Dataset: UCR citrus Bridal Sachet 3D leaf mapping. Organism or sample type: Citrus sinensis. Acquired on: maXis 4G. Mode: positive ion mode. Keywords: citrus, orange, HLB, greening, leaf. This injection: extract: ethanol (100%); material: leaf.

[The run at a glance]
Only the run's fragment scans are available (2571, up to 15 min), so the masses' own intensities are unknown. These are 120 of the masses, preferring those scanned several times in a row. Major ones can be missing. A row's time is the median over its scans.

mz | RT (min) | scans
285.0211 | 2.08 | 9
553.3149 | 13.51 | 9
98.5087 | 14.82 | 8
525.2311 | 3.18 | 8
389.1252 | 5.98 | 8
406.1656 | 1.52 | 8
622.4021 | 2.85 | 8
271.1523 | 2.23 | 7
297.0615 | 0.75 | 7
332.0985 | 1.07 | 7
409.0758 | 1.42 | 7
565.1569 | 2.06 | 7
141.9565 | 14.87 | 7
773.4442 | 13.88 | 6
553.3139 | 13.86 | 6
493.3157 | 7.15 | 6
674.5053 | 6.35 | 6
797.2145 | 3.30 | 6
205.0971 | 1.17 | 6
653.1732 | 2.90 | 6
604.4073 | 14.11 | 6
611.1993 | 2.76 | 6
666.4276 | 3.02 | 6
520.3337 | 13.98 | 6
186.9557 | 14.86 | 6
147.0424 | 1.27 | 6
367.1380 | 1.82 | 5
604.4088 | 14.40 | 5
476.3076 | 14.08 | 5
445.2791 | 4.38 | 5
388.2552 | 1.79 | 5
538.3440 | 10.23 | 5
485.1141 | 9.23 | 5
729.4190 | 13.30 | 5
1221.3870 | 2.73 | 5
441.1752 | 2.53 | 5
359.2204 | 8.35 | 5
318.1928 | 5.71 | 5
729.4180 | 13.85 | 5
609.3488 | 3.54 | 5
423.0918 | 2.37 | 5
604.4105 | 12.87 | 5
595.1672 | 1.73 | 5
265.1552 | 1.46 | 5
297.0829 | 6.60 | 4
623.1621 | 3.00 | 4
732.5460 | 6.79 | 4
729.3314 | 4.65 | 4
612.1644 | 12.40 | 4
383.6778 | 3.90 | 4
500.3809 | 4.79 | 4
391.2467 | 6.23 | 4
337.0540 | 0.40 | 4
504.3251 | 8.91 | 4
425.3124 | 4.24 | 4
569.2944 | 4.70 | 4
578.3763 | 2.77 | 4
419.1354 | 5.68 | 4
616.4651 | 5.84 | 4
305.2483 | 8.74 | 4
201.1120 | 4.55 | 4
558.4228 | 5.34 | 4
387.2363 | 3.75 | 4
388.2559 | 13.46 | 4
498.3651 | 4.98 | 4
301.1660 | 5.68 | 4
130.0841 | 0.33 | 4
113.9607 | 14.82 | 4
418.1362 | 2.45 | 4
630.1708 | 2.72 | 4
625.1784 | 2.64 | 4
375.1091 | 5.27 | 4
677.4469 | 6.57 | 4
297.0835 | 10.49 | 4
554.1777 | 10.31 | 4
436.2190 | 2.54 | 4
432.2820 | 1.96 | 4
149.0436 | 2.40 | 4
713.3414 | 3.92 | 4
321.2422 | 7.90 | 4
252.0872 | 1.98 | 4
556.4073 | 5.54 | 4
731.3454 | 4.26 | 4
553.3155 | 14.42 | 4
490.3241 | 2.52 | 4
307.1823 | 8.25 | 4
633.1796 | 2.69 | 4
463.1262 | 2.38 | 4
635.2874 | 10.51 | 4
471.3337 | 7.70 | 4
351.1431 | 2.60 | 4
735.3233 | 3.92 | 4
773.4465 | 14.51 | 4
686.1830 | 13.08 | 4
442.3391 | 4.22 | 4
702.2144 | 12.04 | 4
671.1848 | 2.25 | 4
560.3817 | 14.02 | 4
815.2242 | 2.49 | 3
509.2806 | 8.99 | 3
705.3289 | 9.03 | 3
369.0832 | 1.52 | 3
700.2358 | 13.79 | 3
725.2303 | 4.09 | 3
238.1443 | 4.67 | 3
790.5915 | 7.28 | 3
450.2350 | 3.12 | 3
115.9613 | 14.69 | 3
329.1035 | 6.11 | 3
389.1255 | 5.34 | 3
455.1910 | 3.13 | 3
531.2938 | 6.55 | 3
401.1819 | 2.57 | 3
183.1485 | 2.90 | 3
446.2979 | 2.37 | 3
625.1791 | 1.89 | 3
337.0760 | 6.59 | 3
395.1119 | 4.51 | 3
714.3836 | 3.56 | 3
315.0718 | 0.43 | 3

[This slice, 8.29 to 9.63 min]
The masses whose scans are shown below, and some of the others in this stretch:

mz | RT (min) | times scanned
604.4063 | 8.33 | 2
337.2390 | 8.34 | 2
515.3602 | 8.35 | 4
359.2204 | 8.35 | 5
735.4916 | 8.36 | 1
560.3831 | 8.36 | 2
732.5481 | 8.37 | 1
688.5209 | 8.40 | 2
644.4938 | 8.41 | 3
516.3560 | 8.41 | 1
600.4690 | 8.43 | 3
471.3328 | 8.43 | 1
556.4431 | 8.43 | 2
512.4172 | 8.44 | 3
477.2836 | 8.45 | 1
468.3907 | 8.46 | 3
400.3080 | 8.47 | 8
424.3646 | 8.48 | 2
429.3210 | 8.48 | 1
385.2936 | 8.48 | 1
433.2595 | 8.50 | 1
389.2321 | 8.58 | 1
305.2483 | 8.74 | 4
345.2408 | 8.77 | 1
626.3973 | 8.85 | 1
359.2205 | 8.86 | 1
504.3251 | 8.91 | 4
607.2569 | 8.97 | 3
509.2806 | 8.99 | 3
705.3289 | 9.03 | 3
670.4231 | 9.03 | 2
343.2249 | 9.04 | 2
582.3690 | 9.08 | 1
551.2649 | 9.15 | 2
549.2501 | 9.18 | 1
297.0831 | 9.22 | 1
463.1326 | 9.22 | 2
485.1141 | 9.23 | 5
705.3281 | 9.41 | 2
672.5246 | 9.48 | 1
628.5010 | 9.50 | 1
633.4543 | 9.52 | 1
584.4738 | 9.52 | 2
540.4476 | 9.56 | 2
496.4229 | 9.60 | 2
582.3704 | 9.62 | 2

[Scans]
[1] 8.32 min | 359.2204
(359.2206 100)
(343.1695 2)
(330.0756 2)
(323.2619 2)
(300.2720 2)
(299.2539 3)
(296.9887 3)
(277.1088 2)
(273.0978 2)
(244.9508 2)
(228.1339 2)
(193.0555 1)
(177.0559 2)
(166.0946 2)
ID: Ion formula probably C20H32NaO4+. A better scan would help confirm this.

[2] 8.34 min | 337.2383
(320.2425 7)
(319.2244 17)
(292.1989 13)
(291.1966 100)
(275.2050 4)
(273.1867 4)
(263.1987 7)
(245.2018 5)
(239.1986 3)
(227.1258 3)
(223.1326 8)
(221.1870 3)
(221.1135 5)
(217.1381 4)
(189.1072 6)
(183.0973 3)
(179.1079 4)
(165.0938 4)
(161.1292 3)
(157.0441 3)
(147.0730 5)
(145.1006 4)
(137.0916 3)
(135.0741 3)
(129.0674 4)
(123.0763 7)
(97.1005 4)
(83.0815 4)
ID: Neutral losses: C2H6O to 291.1966. Likely formula C20H32O4 ([M+H]+, ion C20H33O4+). Confidence 0.79.

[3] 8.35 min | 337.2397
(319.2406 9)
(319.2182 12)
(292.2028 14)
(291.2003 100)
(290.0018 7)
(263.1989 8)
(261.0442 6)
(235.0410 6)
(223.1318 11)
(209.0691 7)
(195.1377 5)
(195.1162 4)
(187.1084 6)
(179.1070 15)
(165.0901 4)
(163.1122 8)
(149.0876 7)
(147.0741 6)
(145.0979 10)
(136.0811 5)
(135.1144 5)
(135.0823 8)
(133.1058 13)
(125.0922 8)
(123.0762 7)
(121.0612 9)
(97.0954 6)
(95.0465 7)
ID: The ion is C20H33O4+. A better scan would help confirm this. Much of the strong signal is not assigned to this ion.

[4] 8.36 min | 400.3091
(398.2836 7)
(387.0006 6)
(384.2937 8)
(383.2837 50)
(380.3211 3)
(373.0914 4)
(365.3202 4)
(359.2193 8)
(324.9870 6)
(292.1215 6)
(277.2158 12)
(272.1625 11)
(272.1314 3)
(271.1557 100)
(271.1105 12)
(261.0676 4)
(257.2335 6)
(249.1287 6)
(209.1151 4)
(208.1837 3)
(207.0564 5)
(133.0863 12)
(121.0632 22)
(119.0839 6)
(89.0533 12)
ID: Neutral losses: NH3 to 383.2837. The ion is C22H42NO5+. A better scan would help confirm this.

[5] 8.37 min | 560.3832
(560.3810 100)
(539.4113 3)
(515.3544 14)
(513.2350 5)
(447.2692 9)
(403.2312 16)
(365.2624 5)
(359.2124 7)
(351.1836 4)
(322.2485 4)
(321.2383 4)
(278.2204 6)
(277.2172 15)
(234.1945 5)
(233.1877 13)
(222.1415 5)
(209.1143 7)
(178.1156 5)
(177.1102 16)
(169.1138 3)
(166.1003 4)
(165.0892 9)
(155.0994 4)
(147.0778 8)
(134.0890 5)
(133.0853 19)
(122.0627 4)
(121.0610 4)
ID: Likely formula C29H50O9 ([M+NH4]+, ion C29H54NO9+). A better scan would help confirm this. Confidence 0.79.
Chance of each structure for C29H50O9 [M+NH4]+: CC(C)(C)CC(C)(C)c1ccc(OCCOCCOCCOCCOCCOCCOCCOC=O)cc1 (in silico) (0.10) | something else (0.90)

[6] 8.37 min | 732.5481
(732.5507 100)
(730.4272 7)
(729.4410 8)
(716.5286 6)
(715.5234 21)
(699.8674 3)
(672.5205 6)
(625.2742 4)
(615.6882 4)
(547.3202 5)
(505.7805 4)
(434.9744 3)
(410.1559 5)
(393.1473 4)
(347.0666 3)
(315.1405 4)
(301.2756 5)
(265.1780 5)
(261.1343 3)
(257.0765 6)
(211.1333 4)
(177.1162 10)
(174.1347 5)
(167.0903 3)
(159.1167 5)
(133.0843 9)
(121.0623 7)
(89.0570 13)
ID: Neutral losses: NH3 to 715.5234, C2H4O2 to 672.5205. Ion formula probably C36H78NO13+. A better scan would help confirm this.

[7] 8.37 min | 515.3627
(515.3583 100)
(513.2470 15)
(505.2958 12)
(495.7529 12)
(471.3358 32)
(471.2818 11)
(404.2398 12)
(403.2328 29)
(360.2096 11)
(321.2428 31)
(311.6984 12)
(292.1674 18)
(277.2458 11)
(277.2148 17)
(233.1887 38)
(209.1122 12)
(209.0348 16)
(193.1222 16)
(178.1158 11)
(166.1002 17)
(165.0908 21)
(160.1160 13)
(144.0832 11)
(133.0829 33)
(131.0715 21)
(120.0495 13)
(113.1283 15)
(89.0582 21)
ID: Ion formula probably C28H51O8+. A better scan would help confirm this.

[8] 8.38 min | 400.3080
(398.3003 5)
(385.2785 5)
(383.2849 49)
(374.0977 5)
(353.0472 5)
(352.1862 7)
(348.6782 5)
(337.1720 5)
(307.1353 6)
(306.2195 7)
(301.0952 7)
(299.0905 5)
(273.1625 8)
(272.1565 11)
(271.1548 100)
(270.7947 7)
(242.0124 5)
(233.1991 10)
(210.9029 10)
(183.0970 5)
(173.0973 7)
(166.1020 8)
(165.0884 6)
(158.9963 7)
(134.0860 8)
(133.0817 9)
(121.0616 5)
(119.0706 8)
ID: The ion is C22H42NO5+. A better scan would help confirm this. Confidence 0.96.

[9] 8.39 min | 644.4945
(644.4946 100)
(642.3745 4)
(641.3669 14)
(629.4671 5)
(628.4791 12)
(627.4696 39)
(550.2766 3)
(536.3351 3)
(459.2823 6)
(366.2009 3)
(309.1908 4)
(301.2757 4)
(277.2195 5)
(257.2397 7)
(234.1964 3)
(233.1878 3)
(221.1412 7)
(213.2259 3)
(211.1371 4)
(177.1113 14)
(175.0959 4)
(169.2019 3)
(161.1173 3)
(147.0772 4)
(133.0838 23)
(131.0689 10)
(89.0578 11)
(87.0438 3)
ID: Neutral losses: NH3 to 627.4696. [M+NH4]+ of C32H66O11; probably CCCCCCCCCCCCOCCOCCOCCOCCOCCOCCOCCOCCOCCOCCO or a near isomer.

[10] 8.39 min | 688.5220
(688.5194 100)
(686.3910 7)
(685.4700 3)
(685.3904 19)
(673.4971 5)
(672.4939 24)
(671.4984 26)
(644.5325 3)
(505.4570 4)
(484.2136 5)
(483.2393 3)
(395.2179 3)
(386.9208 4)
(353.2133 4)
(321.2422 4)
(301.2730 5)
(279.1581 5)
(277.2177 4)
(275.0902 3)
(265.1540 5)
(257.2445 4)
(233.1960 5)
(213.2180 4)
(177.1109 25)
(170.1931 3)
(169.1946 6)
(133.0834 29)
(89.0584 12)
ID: Neutral losses: NH3 to 671.4984, CO2 to 644.5325. Likely formula C34H70O12 ([M+NH4]+, ion C34H74NO12+).

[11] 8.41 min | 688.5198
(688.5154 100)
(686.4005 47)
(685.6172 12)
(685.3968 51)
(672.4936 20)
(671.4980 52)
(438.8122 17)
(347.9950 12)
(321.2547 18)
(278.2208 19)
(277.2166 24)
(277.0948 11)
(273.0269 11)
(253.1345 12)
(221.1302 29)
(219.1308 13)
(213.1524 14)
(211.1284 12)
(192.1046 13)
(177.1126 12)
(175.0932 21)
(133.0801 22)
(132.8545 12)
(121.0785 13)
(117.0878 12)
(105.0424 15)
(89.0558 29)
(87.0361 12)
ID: The ion is C34H74NO12+. A better scan would help confirm this.

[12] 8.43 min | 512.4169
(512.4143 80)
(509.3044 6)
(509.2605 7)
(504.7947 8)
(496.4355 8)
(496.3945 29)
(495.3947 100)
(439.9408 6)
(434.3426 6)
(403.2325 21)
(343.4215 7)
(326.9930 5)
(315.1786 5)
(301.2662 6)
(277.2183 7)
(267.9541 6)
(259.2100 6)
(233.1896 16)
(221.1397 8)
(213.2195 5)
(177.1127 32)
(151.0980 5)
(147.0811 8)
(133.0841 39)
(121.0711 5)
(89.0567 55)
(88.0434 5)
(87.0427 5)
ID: The ion is C26H58NO8+. A better scan would help confirm this.

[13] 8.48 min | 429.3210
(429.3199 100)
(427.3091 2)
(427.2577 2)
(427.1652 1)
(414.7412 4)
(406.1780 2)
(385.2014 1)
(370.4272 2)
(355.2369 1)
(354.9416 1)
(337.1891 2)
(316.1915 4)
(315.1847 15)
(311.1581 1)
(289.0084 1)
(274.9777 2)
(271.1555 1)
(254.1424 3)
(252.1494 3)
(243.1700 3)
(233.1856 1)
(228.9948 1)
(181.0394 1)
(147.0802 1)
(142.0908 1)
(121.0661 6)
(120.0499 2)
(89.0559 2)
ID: Ion formula probably C22H46NaO6+. Another ion of the same compound would help confirm this.

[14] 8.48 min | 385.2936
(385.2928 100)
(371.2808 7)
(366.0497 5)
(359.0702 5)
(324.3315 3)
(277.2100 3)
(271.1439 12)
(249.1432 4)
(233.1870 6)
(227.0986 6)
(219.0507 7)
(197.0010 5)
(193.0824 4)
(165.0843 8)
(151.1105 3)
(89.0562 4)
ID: The ion is C20H42NaO5+. Another ion of the same compound would help confirm this.

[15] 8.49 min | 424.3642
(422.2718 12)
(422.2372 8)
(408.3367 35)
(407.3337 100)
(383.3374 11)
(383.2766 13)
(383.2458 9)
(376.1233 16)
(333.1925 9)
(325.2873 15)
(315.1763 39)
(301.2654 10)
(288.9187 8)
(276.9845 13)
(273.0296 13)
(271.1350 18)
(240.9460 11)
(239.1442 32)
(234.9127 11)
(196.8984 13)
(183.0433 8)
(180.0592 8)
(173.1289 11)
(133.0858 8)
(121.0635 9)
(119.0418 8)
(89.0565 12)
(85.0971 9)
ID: Neutral losses: NH3 to 407.3337. The ion is C22H50NO6+. A better scan would help confirm this. Much of the strong signal is not assigned to this ion.

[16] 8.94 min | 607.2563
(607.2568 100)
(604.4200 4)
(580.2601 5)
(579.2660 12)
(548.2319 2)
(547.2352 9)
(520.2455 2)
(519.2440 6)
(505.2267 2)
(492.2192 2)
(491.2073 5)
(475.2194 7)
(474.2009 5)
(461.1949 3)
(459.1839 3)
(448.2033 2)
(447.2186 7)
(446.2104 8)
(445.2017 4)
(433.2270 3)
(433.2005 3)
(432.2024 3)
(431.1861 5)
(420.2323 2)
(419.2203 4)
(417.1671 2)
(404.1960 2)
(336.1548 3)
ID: Neutral losses: C2H4O2 to 547.2352, C6H10O4 to 461.1949, C6H10O5 to 445.2017. Ion formula probably C35H35N4O6+. A better scan would help confirm this. Confidence 0.79.

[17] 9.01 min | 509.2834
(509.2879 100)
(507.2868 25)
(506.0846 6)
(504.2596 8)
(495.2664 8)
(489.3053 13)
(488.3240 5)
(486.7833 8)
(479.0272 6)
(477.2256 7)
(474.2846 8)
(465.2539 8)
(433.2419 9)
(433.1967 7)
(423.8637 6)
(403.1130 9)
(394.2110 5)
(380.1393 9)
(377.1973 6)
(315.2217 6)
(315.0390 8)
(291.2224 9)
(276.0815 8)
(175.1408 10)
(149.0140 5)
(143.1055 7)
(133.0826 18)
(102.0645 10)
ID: Ion formula probably C26H46KO7+. Another ion of the same compound would help confirm this.

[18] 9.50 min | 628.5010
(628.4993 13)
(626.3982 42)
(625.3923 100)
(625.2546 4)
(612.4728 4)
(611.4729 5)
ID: Likely formula C32H66O10 ([M+NH4]+, ion C32H70NO10+). Much of the strong signal is not assigned to this ion.

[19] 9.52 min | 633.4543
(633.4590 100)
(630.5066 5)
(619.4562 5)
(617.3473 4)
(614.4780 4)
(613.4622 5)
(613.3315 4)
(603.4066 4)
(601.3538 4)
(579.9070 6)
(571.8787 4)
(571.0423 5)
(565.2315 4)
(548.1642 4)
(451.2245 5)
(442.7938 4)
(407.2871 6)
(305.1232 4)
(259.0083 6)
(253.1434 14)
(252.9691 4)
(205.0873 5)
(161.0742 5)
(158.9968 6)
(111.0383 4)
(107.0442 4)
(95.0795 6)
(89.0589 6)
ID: Comes out with scan 18, and together they fit one molecule, C32H66O10, as [M+NH4]+ there and [M+Na]+ here. So this ion is probably C32H66NaO10+.

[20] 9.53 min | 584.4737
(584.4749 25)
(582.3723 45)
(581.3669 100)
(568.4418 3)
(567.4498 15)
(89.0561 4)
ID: Likely formula C30H62O9 ([M+NH4]+, ion C30H66NO9+). Much of the strong signal is not assigned to this ion.

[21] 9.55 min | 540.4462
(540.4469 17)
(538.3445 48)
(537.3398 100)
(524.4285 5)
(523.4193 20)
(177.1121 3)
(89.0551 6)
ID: Neutral losses: NH3 to 523.4193. Ion formula probably C28H62NO8+. Much of the strong signal is not assigned to this ion.

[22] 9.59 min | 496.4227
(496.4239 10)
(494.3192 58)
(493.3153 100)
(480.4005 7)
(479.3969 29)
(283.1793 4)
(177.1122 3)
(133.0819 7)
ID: Neutral losses: NH3 to 479.3969. Likely formula C26H54O7 ([M+NH4]+, ion C26H58NO7+). Much of the strong signal is not assigned to this ion.

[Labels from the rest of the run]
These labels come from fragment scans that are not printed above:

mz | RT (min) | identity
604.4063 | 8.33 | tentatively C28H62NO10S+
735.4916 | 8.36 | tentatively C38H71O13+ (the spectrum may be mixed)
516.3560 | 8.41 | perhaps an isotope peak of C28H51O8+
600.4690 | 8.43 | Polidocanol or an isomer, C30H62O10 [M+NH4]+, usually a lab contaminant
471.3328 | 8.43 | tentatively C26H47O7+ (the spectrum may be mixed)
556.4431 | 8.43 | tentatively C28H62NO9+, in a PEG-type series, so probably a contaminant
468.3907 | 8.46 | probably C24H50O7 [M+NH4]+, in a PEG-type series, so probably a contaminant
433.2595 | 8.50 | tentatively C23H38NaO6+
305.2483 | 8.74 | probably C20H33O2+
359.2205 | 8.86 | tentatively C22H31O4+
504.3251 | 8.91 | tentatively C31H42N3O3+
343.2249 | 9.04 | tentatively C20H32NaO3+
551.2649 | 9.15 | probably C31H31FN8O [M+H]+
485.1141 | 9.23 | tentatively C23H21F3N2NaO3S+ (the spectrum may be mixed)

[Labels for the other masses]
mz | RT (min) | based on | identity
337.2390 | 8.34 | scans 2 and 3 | probably C20H32O4 [M+H]+
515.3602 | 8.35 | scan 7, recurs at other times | tentatively C28H51O8+ (perhaps background, or a peak's tail)
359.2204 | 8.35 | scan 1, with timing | probably [M+Na]+ of the molecule that gives 337.2390 (C20H32O4)
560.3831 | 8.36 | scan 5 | probably C29H50O9 [M+NH4]+
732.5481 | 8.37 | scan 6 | tentatively C36H78NO13+, in a PEG-type series, so probably a contaminant
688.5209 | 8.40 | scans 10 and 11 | probably C34H70O12 [M+NH4]+, in a PEG-type series, so probably a contaminant
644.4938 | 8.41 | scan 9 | likely CCCCCCCCCCCCOCCOCCOCCOCCOCCOCCOCCOCCOCCOCCO or an isomer, C32H66O11 [M+NH4]+, usually a lab contaminant
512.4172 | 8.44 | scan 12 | probably C26H58NO8+, in a PEG-type series, so probably a contaminant
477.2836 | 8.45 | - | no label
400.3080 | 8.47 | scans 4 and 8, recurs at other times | probably C22H42NO5+ (perhaps background, or a peak's tail)
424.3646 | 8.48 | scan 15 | probably C22H50NO6+ (the spectrum may be mixed), in a PEG-type series, so probably a contaminant
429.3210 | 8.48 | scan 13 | tentatively C22H46NaO6+
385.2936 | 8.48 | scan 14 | probably C20H42NaO5+
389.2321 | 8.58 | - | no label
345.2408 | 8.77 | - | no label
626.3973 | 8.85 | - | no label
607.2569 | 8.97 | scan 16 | tentatively C35H35N4O6+
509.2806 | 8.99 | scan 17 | tentatively C26H46KO7+
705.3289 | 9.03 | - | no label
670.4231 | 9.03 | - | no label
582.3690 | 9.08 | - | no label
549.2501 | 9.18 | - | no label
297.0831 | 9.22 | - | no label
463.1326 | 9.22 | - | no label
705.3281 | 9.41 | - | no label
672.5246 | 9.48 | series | likely a PEG-type polymer or detergent, one of a series 44.026 Da apart in neutral mass
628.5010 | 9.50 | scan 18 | probably C32H66O10 [M+NH4]+ (the spectrum may be mixed), in a PEG-type series, so probably a contaminant
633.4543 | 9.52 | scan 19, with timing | probably [M+Na]+ of the molecule that gives 628.5010 (C32H66O10), in a PEG-type series, so probably a contaminant
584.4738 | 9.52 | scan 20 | probably C30H62O9 [M+NH4]+ (the spectrum may be mixed), in a PEG-type series, so probably a contaminant
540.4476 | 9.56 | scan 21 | tentatively C28H62NO8+ (the spectrum may be mixed), in a PEG-type series, so probably a contaminant
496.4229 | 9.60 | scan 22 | probably C26H54O7 [M+NH4]+ (the spectrum may be mixed), in a PEG-type series, so probably a contaminant
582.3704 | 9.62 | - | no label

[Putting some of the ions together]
- At 8.34 min, 2 masses probably come from one molecule, C20H32O4: 337.2390 [M+H]+ and 359.2204 [M+Na]+.
- At 9.50 min, 2 masses probably come from one molecule, C32H66O10, in a PEG-type series, so probably a contaminant: 628.5010 [M+NH4]+ and 633.4543 [M+Na]+.